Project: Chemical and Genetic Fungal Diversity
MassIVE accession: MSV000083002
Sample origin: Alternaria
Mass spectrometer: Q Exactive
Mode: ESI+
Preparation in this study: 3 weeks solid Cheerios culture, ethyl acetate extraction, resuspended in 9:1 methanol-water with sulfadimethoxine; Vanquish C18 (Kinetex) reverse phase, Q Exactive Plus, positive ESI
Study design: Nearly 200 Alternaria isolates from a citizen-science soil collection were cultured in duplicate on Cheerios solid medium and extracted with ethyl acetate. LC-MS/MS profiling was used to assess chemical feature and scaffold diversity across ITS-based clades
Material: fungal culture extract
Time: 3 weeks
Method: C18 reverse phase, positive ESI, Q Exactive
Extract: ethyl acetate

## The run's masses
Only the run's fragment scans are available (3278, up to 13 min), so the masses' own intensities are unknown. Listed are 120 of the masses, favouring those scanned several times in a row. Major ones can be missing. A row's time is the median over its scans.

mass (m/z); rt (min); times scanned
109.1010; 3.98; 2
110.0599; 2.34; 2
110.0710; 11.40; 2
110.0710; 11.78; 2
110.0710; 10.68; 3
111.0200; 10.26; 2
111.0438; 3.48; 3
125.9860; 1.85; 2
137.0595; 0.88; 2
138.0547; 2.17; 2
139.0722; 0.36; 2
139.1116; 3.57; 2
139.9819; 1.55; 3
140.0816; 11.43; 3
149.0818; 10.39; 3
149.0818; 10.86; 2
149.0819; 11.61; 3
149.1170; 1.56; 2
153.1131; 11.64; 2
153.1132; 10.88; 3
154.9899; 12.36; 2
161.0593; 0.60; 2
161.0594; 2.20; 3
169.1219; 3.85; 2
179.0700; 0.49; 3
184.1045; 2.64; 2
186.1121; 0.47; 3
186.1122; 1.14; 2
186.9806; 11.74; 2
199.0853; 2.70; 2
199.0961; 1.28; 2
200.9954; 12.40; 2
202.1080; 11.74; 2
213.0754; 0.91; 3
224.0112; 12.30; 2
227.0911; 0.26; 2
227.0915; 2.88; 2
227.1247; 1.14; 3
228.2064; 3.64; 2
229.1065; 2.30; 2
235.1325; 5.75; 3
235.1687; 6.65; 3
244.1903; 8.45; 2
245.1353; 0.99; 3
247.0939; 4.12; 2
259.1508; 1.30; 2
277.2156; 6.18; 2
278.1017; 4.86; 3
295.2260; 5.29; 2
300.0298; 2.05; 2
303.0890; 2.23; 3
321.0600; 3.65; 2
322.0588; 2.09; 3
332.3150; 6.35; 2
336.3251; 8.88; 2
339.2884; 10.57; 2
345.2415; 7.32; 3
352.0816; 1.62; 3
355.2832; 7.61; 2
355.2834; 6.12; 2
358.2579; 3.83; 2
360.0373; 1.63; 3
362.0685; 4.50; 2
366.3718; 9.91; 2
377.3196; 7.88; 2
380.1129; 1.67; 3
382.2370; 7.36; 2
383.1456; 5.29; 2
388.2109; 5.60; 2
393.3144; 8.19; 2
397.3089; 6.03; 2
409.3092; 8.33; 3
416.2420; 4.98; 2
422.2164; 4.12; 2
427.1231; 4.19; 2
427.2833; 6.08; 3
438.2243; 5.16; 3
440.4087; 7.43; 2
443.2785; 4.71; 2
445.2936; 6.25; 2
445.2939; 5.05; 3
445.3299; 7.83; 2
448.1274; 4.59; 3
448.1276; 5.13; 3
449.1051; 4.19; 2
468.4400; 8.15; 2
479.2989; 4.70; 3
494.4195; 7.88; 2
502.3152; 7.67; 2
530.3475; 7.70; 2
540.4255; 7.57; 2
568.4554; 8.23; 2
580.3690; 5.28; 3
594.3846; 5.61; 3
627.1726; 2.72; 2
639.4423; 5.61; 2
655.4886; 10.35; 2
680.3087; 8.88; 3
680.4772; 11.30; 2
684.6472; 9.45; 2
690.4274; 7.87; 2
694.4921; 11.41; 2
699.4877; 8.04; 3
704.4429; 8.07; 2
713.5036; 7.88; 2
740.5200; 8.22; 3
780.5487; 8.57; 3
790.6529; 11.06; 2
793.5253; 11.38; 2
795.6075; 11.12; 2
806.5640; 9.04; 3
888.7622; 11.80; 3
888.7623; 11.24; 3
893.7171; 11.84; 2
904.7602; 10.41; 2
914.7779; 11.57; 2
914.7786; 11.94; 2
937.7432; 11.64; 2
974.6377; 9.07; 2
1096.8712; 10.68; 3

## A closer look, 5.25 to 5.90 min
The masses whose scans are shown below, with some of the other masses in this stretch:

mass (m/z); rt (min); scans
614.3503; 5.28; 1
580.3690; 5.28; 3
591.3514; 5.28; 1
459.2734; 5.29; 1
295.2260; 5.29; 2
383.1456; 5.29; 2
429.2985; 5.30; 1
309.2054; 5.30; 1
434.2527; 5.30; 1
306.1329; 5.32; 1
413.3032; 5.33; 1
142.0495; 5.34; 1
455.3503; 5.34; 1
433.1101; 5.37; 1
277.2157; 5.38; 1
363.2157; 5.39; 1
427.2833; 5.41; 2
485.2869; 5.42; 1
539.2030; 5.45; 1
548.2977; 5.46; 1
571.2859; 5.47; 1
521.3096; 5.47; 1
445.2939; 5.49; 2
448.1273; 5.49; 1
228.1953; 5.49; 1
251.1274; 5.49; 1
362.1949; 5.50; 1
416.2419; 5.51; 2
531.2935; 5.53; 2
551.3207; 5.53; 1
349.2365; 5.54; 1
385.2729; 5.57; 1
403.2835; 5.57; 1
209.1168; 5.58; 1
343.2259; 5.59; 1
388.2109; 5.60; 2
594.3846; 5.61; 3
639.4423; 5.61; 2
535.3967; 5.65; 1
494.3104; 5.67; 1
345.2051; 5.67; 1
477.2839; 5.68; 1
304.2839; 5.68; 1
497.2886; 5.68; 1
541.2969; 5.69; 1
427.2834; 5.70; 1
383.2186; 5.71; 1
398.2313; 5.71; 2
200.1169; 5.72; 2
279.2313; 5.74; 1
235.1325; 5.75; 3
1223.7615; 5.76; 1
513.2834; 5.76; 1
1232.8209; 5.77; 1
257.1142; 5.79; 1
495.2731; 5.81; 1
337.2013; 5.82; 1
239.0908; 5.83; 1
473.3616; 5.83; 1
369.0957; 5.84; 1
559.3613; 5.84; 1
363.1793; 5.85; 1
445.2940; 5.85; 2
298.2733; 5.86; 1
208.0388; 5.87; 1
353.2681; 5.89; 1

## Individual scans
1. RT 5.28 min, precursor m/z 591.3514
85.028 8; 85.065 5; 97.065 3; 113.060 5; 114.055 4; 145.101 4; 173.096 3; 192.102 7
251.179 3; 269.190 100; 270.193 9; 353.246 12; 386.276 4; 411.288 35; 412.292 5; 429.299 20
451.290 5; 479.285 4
Ion C33H51O9+, likely [M+H]+ of C33H50O9; structure open. Likely class: Steroids and steroid derivatives.
Assigned peaks:
  451.290 = C22H43O9+
  429.299 = C27H41O4+
  411.288 = C27H39O3+
  353.246 = C24H33O2+
  269.190 = C19H25O+
  113.060 = C6H9O2+
  85.065 = C5H9O+
  85.028 = C4H5O2+

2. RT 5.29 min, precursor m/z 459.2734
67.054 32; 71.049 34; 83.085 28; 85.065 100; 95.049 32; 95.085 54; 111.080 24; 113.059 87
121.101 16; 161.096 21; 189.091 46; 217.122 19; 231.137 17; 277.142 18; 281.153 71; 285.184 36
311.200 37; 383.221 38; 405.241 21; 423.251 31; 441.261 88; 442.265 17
The ion is C27H39O6+.
Assigned peaks:
  441.261 = C27H37O5+
  423.251 = C27H35O4+
  405.241 = C27H33O3+
  383.221 = C24H31O4+
  311.200 = C21H27O2+
  285.184 = C19H25O2+
  281.153 = C19H21O2+
  277.142 = C16H21O4+
  231.137 = C15H19O2+
  217.122 = C14H17O2+
  189.091 = C12H13O2+
  161.096 = C11H13O+
  121.101 = C9H13+
  113.059 = C6H9O2+
  111.080 = C7H11O+
  95.085 = C7H11+
  95.049 = C6H7O+
  85.065 = C5H9O+
  83.085 = C6H11+
  71.049 = C4H7O+
  67.054 = C5H7+

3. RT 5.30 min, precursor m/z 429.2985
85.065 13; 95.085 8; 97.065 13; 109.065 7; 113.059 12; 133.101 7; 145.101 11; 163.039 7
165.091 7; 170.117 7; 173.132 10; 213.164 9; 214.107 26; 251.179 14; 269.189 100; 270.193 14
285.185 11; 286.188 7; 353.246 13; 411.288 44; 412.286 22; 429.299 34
The ion is C27H41O4+. Likely class: Steroids and steroid derivatives.
Assigned peaks:
  429.299 = precursor
  411.288 = C27H39O3+
  353.246 = C24H33O2+
  285.185 = C19H25O2+
  269.189 = C19H25O+
  251.179 = C19H23+
  213.164 = C16H21+
  173.132 = C13H17+
  165.091 = C10H13O2+
  163.039 = C9H7O3+
  145.101 = C11H13+
  133.101 = C10H13+
  113.059 = C6H9O2+
  109.065 = C7H9O+
  97.065 = C6H9O+
  95.085 = C7H11+
  85.065 = C5H9O+

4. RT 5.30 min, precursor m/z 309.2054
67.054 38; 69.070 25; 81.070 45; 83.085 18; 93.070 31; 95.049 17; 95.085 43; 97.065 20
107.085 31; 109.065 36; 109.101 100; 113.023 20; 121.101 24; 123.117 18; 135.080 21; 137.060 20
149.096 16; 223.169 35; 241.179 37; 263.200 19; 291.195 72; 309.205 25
The ion is C18H29O4+.
Assigned peaks:
  309.205 = precursor
  291.195 = C18H27O3+
  263.200 = C17H27O2+
  241.179 = C14H25O3+
  223.169 = C14H23O2+
  149.096 = C10H13O+
  137.060 = C8H9O2+
  135.080 = C9H11O+
  123.117 = C9H15+
  121.101 = C9H13+
  113.023 = C5H5O3+
  109.101 = C8H13+
  109.065 = C7H9O+
  107.085 = C8H11+
  97.065 = C6H9O+
  95.085 = C7H11+
  95.049 = C6H7O+
  93.070 = C7H9+
  83.085 = C6H11+
  81.070 = C6H9+
  69.070 = C5H9+
  67.054 = C5H7+

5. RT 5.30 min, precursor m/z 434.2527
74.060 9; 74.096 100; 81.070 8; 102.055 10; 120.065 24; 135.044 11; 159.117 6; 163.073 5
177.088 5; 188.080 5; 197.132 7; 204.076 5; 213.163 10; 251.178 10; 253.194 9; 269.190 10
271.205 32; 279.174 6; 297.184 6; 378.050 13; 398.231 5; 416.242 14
Ion C24H36NO6+, likely [M+H]+ of C24H35NO6; structure open.
Assigned peaks:
  416.242 = C24H34NO5+
  398.231 = C24H32NO4+
  297.184 = C20H25O2+
  271.205 = C19H27O+
  269.190 = C19H25O+
  253.194 = C19H25+
  251.178 = C19H23+
  213.163 = C16H21+
  197.132 = C15H17+
  159.117 = C12H15+
  135.044 = C8H7O2+
  120.065 = C4H10NO3+
  102.055 = C4H8NO2+
  81.070 = C6H9+
  74.096 = C4H12N+
  74.060 = C3H8NO+

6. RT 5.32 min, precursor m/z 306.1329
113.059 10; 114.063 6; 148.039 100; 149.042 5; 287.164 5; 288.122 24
Ion C16H20NO5+, likely [M+H]+ of C16H19NO5; structure open.
Assigned peaks:
  288.122 = C16H18NO4+
  148.039 = C8H6NO2+
  113.059 = C6H9O2+

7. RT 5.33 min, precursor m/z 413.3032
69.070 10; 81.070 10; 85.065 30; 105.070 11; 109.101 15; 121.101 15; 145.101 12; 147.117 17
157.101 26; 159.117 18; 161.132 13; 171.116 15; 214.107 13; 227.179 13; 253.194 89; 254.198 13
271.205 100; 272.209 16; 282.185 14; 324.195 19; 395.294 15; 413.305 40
The ion is C27H41O3+. Likely class: Steroids and steroid derivatives.
Assigned peaks:
  413.305 = precursor
  395.294 = C27H39O2+
  271.205 = C19H27O+
  253.194 = C19H25+
  227.179 = C17H23+
  171.116 = C13H15+
  161.132 = C12H17+
  159.117 = C12H15+
  157.101 = C12H13+
  147.117 = C11H15+
  145.101 = C11H13+
  121.101 = C9H13+
  109.101 = C8H13+
  105.070 = C8H9+
  85.065 = C5H9O+
  81.070 = C6H9+
  69.070 = C5H9+

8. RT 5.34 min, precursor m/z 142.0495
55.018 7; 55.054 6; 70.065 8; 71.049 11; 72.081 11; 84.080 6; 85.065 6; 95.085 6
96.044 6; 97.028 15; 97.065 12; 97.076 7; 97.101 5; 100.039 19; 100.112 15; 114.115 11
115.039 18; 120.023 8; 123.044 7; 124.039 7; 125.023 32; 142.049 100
The ion is C6H8NO3+.
Assigned peaks:
  142.049 = precursor
  125.023 = C6H5O3+
  124.039 = C6H6NO2+
  115.039 = C5H7O3+
  100.039 = C4H6NO2+
  97.028 = C5H5O2+
  96.044 = C5H6NO+
  71.049 = C4H7O+
  70.065 = C4H8N+
  55.054 = C4H7+
  55.018 = C3H3O+

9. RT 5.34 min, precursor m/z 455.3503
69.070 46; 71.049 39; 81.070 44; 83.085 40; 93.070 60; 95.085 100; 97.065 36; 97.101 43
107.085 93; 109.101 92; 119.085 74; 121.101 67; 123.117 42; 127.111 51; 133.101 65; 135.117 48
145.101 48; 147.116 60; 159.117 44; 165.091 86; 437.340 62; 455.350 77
Ion C30H47O3+, likely [M+H]+ of C30H46O3; structure open.
Assigned peaks:
  455.350 = precursor
  437.340 = C30H45O2+
  165.091 = C10H13O2+
  159.117 = C12H15+
  147.116 = C11H15+
  145.101 = C11H13+
  135.117 = C10H15+
  133.101 = C10H13+
  127.111 = C8H15O+
  123.117 = C9H15+
  121.101 = C9H13+
  119.085 = C9H11+
  109.101 = C8H13+
  107.085 = C8H11+
  97.101 = C7H13+
  97.065 = C6H9O+
  95.085 = C7H11+
  93.070 = C7H9+
  83.085 = C6H11+
  81.070 = C6H9+
  71.049 = C4H7O+
  69.070 = C5H9+

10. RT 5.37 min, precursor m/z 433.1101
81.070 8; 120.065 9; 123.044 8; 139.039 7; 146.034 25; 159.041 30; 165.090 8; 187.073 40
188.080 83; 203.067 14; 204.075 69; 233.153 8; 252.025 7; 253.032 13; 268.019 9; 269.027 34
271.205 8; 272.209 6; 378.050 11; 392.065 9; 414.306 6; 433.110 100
Tentative formulas, best first: C19H22NaO10+ 0.18. Low-mass fragments fit 139.039 C7H7O3+, 123.044 C7H7O2+, 120.065 C4H10NO3+, 81.070 C6H9+.

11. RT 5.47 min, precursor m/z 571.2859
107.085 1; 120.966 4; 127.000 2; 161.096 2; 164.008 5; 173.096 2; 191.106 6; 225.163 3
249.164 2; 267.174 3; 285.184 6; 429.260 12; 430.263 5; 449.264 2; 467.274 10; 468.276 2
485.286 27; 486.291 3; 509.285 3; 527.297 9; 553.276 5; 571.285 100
Ion C30H44NaO9+, likely [M+Na]+ of C30H44O9; structure open.
Assigned peaks:
  571.285 = precursor
  553.276 = C30H42NaO8+
  527.297 = C29H44NaO7+
  509.285 = C29H42NaO6+
  485.286 = C27H42NaO6+
  467.274 = C27H40NaO5+
  449.264 = C27H38NaO4+
  429.260 = C24H38NaO5+
  285.184 = C19H25O2+
  267.174 = C19H23O+
  249.164 = C19H21+
  225.163 = C17H21+
  191.106 = C12H15O2+
  173.096 = C12H13O+
  164.008 = C6H5NaO4+•
  161.096 = C11H13O+
  127.000 = C3H4NaO4+
  107.085 = C8H11+

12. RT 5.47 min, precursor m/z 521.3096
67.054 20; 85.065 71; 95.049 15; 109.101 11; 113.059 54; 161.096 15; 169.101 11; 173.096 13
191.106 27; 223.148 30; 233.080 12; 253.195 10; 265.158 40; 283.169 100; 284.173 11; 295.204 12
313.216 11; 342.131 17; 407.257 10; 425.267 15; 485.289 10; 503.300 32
The ion is C29H45O8+.
Assigned peaks:
  503.300 = C29H43O7+
  485.289 = C29H41O6+
  425.267 = C27H37O4+
  407.257 = C27H35O3+
  342.131 = C16H22O8+•
  313.216 = C21H29O2+
  295.204 = C21H27O+
  283.169 = C19H23O2+
  265.158 = C19H21O+
  253.195 = C19H25+
  233.080 = C13H13O4+
  223.148 = C17H19+
  191.106 = C12H15O2+
  173.096 = C12H13O+
  169.101 = C13H13+
  161.096 = C11H13O+
  113.059 = C6H9O2+
  109.101 = C8H13+
  95.049 = C6H7O+
  85.065 = C5H9O+
  67.054 = C5H7+

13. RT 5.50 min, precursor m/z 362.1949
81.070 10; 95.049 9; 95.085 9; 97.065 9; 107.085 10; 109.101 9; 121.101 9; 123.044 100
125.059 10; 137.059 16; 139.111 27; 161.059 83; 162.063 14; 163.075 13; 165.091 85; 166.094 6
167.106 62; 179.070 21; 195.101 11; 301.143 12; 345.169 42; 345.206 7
Ion C20H28NO5+, likely [M+NH4]+ of C20H24O5; structure open.
Assigned peaks:
  345.169 = C20H25O5+
  301.143 = C18H21O4+
  195.101 = C11H15O3+
  179.070 = C10H11O3+
  167.106 = C10H15O2+
  165.091 = C10H13O2+
  163.075 = C10H11O2+
  161.059 = C10H9O2+
  139.111 = C9H15O+
  137.059 = C8H9O2+
  125.059 = C7H9O2+
  123.044 = C7H7O2+
  121.101 = C9H13+
  109.101 = C8H13+
  107.085 = C8H11+
  97.065 = C6H9O+
  95.085 = C7H11+
  95.049 = C6H7O+
  81.070 = C6H9+

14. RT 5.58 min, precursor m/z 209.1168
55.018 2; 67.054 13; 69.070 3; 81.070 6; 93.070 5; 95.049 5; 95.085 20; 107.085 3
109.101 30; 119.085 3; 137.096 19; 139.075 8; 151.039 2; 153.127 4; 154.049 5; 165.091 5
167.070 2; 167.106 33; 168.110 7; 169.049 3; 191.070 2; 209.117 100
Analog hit: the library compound | CC1(C)C2CCC1(C(=O)O)C(=O)C2 | [M+H-H2O]+ | delta +44.0262 | +C2H4O. That gives C12H17O3+. The formula is firmer than the structure.
Assigned peaks:
  209.117 = precursor
  167.106 = C10H15O2+
  167.070 = C9H11O3+
  165.091 = C10H13O2+
  153.127 = C10H17O+
  139.075 = C8H11O2+
  137.096 = C9H13O+
  119.085 = C9H11+
  109.101 = C8H13+
  107.085 = C8H11+
  95.085 = C7H11+
  95.049 = C6H7O+
  93.070 = C7H9+
  81.070 = C6H9+
  69.070 = C5H9+
  67.054 = C5H7+
  55.018 = C3H3O+

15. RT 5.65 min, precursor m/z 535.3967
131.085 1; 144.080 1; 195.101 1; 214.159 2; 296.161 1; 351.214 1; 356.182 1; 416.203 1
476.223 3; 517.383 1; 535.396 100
Low-mass fragments fit 144.080 C10H10N+, 131.085 C10H11+.

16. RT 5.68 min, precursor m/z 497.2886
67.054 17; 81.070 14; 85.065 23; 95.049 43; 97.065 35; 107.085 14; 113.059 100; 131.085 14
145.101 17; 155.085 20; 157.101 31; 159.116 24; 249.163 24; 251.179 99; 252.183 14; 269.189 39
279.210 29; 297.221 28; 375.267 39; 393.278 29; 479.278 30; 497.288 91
The ion is C30H41O6+. Likely class: Steroids and steroid derivatives.
Assigned peaks:
  497.288 = precursor
  479.278 = C30H39O5+
  393.278 = C27H37O2+
  375.267 = C27H35O+
  297.221 = C21H29O+
  279.210 = C21H27+
  269.189 = C19H25O+
  251.179 = C19H23+
  249.163 = C19H21+
  159.116 = C12H15+
  157.101 = C12H13+
  155.085 = C12H11+
  145.101 = C11H13+
  131.085 = C10H11+
  113.059 = C6H9O2+
  107.085 = C8H11+
  97.065 = C6H9O+
  95.049 = C6H7O+
  85.065 = C5H9O+
  81.070 = C6H9+
  67.054 = C5H7+

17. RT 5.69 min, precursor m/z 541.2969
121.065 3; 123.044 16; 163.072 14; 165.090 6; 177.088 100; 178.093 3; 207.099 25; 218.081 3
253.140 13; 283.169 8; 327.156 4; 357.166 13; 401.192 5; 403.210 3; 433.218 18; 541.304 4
Low-mass fragments fit 123.044 C7H7O2+.

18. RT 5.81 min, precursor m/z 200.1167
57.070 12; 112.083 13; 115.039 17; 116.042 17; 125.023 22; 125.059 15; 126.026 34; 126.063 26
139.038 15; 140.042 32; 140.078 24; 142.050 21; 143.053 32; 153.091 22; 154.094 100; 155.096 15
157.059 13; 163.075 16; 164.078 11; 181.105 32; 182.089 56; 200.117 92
Low-mass fragments fit 142.050 C6H8NO3+, 125.059 C7H9O2+, 57.070 C4H9+.

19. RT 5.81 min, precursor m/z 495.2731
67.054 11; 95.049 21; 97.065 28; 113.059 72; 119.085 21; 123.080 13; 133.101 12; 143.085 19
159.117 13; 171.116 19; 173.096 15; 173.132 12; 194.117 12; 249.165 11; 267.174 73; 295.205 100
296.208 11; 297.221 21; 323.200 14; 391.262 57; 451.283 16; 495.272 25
Best ion formula, uncertain: C30H39O6+. Another ion of the same compound would help confirm this.
Assigned peaks:
  495.272 = precursor
  451.283 = C29H39O4+
  391.262 = C27H35O2+
  323.200 = C22H27O2+
  297.221 = C21H29O+
  295.205 = C21H27O+
  267.174 = C19H23O+
  173.132 = C13H17+
  173.096 = C12H13O+
  171.116 = C13H15+
  159.117 = C12H15+
  143.085 = C11H11+
  133.101 = C10H13+
  123.080 = C8H11O+
  119.085 = C9H11+
  113.059 = C6H9O2+
  97.065 = C6H9O+
  95.049 = C6H7O+
  67.054 = C5H7+

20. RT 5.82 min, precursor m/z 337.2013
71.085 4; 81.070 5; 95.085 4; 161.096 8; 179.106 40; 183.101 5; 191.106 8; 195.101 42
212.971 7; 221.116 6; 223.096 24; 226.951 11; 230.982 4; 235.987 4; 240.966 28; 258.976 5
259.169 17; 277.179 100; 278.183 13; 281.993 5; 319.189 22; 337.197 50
Ion C19H29O5+, likely [M+H]+ of C19H28O5; structure open.
Assigned peaks:
  337.197 = precursor
  319.189 = C19H27O4+
  277.179 = C17H25O3+
  259.169 = C17H23O2+
  223.096 = C12H15O4+
  221.116 = C13H17O3+
  195.101 = C11H15O3+
  191.106 = C12H15O2+
  183.101 = C10H15O3+
  179.106 = C11H15O2+
  161.096 = C11H13O+
  95.085 = C7H11+
  81.070 = C6H9+

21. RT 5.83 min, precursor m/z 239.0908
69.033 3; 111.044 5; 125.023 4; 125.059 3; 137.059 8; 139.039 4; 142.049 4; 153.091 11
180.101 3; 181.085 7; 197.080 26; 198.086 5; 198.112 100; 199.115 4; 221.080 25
Ion C12H15O5+, likely [M+H]+ of C12H14O5; structure open. Much of the strong signal is not assigned to this ion.

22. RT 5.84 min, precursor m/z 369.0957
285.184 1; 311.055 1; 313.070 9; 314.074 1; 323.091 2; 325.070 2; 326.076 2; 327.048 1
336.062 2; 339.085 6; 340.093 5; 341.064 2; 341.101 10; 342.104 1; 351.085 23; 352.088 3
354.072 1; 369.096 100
Ion C20H17O7+, likely [M+H]+ of C20H16O7; structure open. Likely class: Anthracenes.
Ranked candidates for C20H16O7 [M+H]+:
  COc1cc(O)c2c(c1)C(=O)c1cc(OC)c3c(c1C2=O)OC1OCCC31, p=7%
  6,8-O-Dimethylversicolorin B, COc1cc(OC)c2c(c1)C(=O)c1cc3c(c(O)c1C2=O)C1CCOC1O3, p=4%
  Aversin, COc1cc(O)c2c(c1)C(=O)c1cc3c(c(OC)c1C2=O)C1CCOC1O3, p=3%
  not listed, p=86%
Assigned peaks:
  369.096 = precursor
  351.085 = C20H15O6+
  341.101 = C19H17O6+
  341.064 = C18H13O7+
  340.093 = C19H16O6+•
  339.085 = C19H15O6+
  325.070 = C18H13O6+
  323.091 = C19H15O5+
  313.070 = C17H13O6+
  311.055 = C17H11O6+

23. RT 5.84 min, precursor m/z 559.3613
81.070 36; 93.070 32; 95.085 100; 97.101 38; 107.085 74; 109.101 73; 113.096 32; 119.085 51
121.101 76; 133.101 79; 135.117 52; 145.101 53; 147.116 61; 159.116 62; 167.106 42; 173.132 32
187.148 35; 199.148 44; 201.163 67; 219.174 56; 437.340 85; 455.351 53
Best ion formula, uncertain: C33H51O7+.
Assigned peaks:
  455.351 = C30H47O3+
  437.340 = C30H45O2+
  219.174 = C15H23O+
  201.163 = C15H21+
  199.148 = C15H19+
  187.148 = C14H19+
  173.132 = C13H17+
  167.106 = C10H15O2+
  159.116 = C12H15+
  147.116 = C11H15+
  145.101 = C11H13+
  135.117 = C10H15+
  133.101 = C10H13+
  121.101 = C9H13+
  119.085 = C9H11+
  113.096 = C7H13O+
  109.101 = C8H13+
  107.085 = C8H11+
  97.101 = C7H13+
  95.085 = C7H11+
  93.070 = C7H9+
  81.070 = C6H9+

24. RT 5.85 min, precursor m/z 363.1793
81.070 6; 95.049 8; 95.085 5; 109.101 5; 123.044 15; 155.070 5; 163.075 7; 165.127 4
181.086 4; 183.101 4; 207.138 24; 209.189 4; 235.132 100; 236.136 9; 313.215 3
Ion C20H27O6+, likely [M+H]+ of C20H26O6; structure open.
Assigned peaks:
  235.132 = C14H19O3+
  207.138 = C13H19O2+
  163.075 = C10H11O2+
  155.070 = C8H11O3+
  123.044 = C7H7O2+
  109.101 = C8H13+
  95.085 = C7H11+
  95.049 = C6H7O+
  81.070 = C6H9+

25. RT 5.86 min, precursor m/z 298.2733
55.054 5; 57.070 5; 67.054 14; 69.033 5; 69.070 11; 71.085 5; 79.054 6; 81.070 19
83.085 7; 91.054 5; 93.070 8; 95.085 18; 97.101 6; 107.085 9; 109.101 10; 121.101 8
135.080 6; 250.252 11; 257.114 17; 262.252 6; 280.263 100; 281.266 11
Tentatively the lipid SPB 18:2;O2 (C18H35NO2, [M+H]+).
Assigned peaks:
  280.263 = C18H34NO+
  262.252 = C18H32N+
  250.252 = C17H32N+
  135.080 = C9H11O+
  121.101 = C9H13+
  109.101 = C8H13+
  107.085 = C8H11+
  97.101 = C7H13+
  95.085 = C7H11+
  93.070 = C7H9+
  91.054 = C7H7+
  83.085 = C6H11+
  81.070 = C6H9+
  79.054 = C6H7+
  71.085 = C5H11+
  69.070 = C5H9+
  69.033 = C4H5O+
  67.054 = C5H7+
  57.070 = C4H9+
  55.054 = C4H7+

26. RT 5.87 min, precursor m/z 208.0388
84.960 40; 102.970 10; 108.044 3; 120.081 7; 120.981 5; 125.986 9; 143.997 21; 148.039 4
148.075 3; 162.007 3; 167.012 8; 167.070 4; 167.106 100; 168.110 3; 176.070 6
Likely calcium adduct ion: CaC7H10N3O2+.

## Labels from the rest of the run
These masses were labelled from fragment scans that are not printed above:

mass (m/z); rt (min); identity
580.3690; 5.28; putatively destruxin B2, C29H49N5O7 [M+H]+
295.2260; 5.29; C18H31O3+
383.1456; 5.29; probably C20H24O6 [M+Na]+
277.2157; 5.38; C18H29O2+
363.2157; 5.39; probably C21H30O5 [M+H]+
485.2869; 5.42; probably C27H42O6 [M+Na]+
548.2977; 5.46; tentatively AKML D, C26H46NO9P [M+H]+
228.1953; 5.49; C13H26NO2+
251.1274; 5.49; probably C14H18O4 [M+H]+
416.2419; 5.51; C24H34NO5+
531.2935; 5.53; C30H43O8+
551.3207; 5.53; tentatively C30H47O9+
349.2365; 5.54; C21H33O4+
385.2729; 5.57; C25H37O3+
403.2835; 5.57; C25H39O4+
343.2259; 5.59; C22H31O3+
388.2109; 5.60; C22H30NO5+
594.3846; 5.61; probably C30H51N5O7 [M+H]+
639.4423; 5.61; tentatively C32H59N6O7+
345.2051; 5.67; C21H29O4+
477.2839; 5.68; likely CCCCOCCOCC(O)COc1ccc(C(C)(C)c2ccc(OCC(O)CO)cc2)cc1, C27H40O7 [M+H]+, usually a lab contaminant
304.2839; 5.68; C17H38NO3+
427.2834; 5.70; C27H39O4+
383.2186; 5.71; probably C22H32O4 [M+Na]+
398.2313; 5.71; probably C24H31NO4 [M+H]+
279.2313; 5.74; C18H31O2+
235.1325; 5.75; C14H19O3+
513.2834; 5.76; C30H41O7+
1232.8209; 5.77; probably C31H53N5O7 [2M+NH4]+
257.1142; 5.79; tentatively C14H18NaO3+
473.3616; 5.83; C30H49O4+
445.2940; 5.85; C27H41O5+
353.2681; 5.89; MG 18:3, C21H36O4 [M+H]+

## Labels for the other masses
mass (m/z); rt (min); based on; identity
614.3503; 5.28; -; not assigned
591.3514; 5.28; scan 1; probably C33H50O9 [M+H]+
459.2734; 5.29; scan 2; C27H39O6+
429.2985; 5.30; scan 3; C27H41O4+
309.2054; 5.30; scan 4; C18H29O4+
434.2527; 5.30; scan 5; probably C24H35NO6 [M+H]+
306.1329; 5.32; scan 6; probably C16H19NO5 [M+H]+
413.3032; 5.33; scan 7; C27H41O3+
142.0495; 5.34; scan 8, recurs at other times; C6H8NO3+ (perhaps background, or a peak's tail)
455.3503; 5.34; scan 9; probably C30H46O3 [M+H]+
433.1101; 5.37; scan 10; not assigned
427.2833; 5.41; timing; probably [M+H-2H2O]+ of the molecule that gives 485.2869 (C27H42O6)
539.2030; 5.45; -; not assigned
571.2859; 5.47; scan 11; probably C30H44O9 [M+Na]+
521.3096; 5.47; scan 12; C29H45O8+
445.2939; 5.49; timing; probably [M+H-H2O]+ of the molecule that gives 485.2869 (C27H42O6)
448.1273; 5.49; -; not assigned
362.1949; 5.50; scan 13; probably C20H24O5 [M+NH4]+
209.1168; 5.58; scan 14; C12H17O3+
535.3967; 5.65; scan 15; not assigned
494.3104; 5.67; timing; probably [M+NH4]+ of the molecule that gives 477.2839 (C27H40O7), usually a lab contaminant
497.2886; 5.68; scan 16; C30H41O6+
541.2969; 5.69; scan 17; not assigned
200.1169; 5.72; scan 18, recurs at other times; not assigned (perhaps background, or a peak's tail)
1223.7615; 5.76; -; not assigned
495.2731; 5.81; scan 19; tentatively C30H39O6+
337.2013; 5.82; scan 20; probably C19H28O5 [M+H]+
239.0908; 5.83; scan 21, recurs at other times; probably C12H14O5 [M+H]+ (the spectrum may be mixed) (perhaps background, or a peak's tail)
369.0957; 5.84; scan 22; probably C20H16O7 [M+H]+
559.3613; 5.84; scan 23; tentatively C33H51O7+
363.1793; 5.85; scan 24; probably C20H26O6 [M+H]+
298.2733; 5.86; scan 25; tentatively SPB 18:2;O2, C18H35NO2 [M+H]+
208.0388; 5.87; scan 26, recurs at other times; probably a calcium adduct ion (perhaps background, or a peak's tail)

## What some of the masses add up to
- At 5.42 min, 3 masses probably come from one molecule, C27H42O6: 485.2869 [M+Na]+, 445.2939 [M+H-H2O]+ and 427.2833 [M+H-2H2O]+.
- At 5.68 min, 2 masses probably come from one molecule, likely CCCCOCCOCC(O)COc1ccc(C(C)(C)c2ccc(OCC(O)CO)cc2)cc1 (C27H40O7), usually a lab contaminant: 477.2839 [M+H]+ and 494.3104 [M+NH4]+.